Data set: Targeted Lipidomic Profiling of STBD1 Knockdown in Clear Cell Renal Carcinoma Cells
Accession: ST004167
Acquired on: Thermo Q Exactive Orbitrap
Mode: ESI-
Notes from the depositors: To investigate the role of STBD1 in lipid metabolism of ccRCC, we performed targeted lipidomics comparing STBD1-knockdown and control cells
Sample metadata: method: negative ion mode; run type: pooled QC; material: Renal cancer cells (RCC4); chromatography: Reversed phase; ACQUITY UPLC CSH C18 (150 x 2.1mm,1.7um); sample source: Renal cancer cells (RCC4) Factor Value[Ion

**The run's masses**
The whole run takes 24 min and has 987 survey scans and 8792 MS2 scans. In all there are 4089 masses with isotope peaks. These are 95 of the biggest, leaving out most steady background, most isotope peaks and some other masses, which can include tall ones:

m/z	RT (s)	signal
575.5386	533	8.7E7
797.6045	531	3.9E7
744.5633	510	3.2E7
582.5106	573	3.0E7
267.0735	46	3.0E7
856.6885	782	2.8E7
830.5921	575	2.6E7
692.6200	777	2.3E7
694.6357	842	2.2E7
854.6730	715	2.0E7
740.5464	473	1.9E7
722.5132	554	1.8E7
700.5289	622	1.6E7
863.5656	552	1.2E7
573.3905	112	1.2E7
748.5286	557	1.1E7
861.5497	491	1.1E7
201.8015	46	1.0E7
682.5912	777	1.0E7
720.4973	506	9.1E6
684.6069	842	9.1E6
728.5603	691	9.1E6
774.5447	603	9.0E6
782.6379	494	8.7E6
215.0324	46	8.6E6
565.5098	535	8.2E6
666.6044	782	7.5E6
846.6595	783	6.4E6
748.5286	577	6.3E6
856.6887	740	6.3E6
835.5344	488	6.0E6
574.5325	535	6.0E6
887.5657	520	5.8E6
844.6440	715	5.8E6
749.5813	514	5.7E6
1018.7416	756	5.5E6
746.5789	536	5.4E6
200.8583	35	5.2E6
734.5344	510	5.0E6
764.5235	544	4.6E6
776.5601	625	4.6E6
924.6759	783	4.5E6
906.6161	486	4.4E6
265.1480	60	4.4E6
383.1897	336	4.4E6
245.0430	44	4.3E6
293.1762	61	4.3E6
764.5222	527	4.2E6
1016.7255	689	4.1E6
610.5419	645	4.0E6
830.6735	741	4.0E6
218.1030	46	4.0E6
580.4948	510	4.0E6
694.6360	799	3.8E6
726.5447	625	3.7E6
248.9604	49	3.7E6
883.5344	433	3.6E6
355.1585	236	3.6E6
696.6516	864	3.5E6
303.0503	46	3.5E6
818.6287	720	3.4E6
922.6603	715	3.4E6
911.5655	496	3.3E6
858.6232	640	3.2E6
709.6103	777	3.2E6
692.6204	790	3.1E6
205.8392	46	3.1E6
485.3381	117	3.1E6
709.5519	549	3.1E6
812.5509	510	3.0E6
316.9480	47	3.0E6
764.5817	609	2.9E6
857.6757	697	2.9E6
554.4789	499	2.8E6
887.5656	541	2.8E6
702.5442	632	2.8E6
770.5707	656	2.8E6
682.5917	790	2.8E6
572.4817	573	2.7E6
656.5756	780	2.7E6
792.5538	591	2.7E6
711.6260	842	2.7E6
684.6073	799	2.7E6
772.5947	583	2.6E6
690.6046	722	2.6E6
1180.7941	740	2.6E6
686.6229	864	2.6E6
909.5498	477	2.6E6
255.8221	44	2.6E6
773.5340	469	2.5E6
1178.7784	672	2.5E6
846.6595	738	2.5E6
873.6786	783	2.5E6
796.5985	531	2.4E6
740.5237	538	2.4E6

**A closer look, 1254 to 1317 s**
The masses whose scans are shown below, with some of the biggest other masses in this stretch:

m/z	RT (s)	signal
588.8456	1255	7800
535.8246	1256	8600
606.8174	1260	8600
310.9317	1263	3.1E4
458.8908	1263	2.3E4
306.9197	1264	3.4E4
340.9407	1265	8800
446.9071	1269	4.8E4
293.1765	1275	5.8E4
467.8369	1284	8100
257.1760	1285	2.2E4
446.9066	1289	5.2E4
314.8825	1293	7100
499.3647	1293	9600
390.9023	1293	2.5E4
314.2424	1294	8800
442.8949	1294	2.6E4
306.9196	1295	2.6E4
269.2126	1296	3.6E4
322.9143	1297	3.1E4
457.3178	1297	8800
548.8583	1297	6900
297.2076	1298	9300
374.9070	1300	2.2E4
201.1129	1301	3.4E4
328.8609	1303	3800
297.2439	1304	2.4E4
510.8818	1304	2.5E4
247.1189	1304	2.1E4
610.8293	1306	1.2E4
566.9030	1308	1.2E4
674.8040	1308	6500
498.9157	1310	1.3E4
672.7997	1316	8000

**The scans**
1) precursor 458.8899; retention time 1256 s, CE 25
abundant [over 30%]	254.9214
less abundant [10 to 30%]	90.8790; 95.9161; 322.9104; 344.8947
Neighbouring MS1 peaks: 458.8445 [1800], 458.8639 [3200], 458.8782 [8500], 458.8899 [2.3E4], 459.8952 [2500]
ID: Reads as inorganic or metal-containing ion.

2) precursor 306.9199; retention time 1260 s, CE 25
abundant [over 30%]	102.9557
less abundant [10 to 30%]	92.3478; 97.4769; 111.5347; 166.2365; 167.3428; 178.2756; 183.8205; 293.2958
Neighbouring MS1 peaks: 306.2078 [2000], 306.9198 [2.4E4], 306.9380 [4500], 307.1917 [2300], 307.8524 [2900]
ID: Reads as salt cluster ion (C4H4O8ClNa4-). This scan alone may not settle the call.

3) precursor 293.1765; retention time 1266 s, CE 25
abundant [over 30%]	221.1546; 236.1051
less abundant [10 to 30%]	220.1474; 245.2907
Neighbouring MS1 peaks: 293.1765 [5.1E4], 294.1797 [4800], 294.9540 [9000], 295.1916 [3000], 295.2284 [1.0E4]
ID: Ion C17H25O4-, likely [M-H]- of C17H26O4; structure open.
Chance of each structure for C17H26O4 [M-H]-:
  CC(C)(C)C1=CC(O)(CCC(=O)O)C=C(C(C)(C)C)C1=O: 0.37
  CCOC(=O)C1=CC(O)(C(C)(C)C)C(=O)C(C(C)(C)C)=C1: 0.04
  (3,5-ditert-butyl-4-hydroxyphenyl) 3-hydroxypropanoate, CC(C)(C)c1cc(OC(=O)CCO)cc(C(C)(C)C)c1O: 0.04
  something else: 0.55

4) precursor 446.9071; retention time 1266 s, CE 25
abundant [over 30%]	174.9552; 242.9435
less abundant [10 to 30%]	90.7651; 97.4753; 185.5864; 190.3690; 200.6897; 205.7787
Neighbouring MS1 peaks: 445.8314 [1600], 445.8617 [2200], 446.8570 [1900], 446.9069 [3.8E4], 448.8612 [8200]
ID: Reads as inorganic or metal-containing ion. This scan alone may not settle the call.

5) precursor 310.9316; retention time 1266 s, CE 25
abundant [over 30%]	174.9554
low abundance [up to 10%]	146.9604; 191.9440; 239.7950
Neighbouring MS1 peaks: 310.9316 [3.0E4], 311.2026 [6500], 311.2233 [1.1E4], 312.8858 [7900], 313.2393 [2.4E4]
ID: Reads as inorganic or metal-containing ion.

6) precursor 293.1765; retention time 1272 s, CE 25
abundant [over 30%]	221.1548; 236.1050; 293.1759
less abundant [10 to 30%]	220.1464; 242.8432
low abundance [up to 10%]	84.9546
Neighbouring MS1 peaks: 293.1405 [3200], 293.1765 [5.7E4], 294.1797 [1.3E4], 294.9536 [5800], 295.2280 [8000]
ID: Ion C17H25O4-, likely [M-H]- of C17H26O4; structure open.
Chance of each structure for C17H26O4 [M-H]-:
  CC(C)(C)C1=CC(O)(CCC(=O)O)C=C(C(C)(C)C)C1=O: 0.37
  CCOC(=O)C1=CC(O)(C(C)(C)C)C(=O)C(C(C)(C)C)=C1: 0.04
  (3,5-ditert-butyl-4-hydroxyphenyl) 3-hydroxypropanoate, CC(C)(C)c1cc(OC(=O)CCO)cc(C(C)(C)C)c1O: 0.04
  something else: 0.55

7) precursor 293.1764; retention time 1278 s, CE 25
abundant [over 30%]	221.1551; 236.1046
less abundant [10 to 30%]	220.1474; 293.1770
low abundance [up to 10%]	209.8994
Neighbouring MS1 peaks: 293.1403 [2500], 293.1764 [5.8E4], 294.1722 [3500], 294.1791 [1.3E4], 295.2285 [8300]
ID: Ion C17H25O4-, likely [M-H]- of C17H26O4; structure open.
Chance of each structure for C17H26O4 [M-H]-:
  CC(C)(C)C1=CC(O)(CCC(=O)O)C=C(C(C)(C)C)C1=O: 0.37
  CCOC(=O)C1=CC(O)(C(C)(C)C)C(=O)C(C(C)(C)C)=C1: 0.04
  (3,5-ditert-butyl-4-hydroxyphenyl) 3-hydroxypropanoate, CC(C)(C)c1cc(OC(=O)CCO)cc(C(C)(C)C)c1O: 0.04
  something else: 0.55

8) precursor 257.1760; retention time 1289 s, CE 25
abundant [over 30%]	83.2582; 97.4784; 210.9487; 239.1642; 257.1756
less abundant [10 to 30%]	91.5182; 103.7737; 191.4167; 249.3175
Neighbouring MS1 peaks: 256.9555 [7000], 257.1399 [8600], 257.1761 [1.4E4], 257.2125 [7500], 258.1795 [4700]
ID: Best ion formula, uncertain: C14H25O4-. Much of the strong signal is not assigned to this ion. The spectrum may be mixed.

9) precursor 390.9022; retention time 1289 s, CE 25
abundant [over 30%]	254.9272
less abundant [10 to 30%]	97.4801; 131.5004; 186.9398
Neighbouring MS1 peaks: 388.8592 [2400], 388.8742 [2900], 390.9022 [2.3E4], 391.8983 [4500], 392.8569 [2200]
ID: Reads as salt cluster ion (C2H7N2O13Na2K2-).

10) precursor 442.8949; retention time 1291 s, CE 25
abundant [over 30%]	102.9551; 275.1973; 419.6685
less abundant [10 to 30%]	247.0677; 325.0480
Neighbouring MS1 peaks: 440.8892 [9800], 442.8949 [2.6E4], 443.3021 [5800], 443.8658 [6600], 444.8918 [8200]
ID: Best ion formula, uncertain: C13H6Cl2N2NaO6S2-. Another ion of the same compound would help confirm this. Much of the strong signal is not assigned to this ion.

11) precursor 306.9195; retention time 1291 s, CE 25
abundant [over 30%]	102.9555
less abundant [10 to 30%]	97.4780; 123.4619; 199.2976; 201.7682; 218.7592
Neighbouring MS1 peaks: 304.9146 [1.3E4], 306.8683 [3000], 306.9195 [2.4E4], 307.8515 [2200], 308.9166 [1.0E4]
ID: Reads as inorganic or metal-containing ion. This scan alone may not settle the call.

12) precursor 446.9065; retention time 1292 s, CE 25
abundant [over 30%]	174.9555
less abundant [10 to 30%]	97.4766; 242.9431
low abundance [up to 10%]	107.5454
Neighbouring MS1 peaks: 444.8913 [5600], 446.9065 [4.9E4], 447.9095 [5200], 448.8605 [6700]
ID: Reads as inorganic or metal-containing ion. This scan alone may not settle the call.

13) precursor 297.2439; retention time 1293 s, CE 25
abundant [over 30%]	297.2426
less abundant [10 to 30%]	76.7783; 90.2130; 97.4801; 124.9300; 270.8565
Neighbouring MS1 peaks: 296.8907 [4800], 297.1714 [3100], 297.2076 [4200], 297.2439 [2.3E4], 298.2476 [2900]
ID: Best ion formula, uncertain: C18H33O3-. This scan alone may not settle the call.

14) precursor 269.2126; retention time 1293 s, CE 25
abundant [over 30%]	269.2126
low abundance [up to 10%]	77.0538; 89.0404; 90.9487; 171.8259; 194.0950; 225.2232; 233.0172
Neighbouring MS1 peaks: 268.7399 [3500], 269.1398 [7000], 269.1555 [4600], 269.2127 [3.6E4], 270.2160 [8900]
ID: Composition C16H29O3-; not identified further. This scan alone may not settle the call.

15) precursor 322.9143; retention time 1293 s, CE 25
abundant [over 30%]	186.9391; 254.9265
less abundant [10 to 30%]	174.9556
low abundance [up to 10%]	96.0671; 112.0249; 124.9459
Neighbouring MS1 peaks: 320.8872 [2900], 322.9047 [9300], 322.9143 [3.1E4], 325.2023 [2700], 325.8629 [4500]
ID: Reads as salt cluster ion (C2H6O7F3Na2K2-).

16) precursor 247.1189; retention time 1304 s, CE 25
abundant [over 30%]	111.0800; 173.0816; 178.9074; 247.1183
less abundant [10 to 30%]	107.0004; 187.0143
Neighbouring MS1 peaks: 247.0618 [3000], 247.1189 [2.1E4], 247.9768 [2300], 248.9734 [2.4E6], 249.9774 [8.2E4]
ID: Best ion formula, uncertain: C11H19O6-.

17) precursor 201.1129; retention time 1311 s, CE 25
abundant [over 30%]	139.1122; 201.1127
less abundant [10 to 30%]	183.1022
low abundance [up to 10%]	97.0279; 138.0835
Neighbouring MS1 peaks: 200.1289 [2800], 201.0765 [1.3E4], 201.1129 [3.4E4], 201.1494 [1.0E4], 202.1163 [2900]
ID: Best ion formula, uncertain: C10H17O4-.

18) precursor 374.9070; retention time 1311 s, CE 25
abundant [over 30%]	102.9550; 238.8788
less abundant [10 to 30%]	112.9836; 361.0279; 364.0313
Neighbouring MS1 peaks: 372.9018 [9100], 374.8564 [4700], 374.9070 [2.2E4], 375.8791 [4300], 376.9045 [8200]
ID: Reads as inorganic or metal-containing ion.

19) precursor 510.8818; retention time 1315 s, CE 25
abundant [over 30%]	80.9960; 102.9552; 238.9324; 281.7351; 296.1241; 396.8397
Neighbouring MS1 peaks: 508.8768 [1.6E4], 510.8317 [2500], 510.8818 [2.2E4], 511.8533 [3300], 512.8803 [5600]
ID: Reads as inorganic or metal-containing ion.

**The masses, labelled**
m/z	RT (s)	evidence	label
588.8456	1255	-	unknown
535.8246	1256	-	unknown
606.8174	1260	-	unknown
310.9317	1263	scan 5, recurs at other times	probably an inorganic or metal-containing ion (perhaps background, or a peak's tail)
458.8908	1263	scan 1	probably an inorganic or metal-containing ion
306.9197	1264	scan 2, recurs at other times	probably a salt cluster ion (perhaps background, or a peak's tail)
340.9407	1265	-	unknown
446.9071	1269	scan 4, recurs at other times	probably an inorganic or metal-containing ion (perhaps background, or a peak's tail)
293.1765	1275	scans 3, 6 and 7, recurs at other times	probably C17H26O4 [M-H]- (perhaps background, or a peak's tail)
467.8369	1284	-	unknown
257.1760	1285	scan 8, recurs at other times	tentatively C14H25O4- (the spectrum may be mixed) (perhaps background, or a peak's tail)
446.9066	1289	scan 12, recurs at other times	probably an inorganic or metal-containing ion (perhaps background, or a peak's tail)
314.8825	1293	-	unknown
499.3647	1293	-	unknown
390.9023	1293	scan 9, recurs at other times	probably a salt cluster ion (perhaps background, or a peak's tail)
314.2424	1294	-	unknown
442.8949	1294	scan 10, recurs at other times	tentatively C13H6Cl2N2NaO6S2- (the spectrum may be mixed) (perhaps background, or a peak's tail)
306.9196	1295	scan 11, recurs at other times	probably an inorganic or metal-containing ion (perhaps background, or a peak's tail)
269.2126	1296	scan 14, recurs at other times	probably C16H29O3- (perhaps background, or a peak's tail)
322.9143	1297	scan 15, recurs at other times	probably a salt cluster ion (perhaps background, or a peak's tail)
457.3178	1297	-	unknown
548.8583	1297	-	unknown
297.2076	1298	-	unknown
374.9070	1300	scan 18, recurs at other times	probably an inorganic or metal-containing ion (perhaps background, or a peak's tail)
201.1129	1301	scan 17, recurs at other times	tentatively C10H17O4- (perhaps background, or a peak's tail)
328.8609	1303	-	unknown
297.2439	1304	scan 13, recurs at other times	tentatively C18H33O3- (perhaps background, or a peak's tail)
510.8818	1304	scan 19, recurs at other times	probably an inorganic or metal-containing ion (perhaps background, or a peak's tail)
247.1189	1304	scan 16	tentatively C11H19O6-
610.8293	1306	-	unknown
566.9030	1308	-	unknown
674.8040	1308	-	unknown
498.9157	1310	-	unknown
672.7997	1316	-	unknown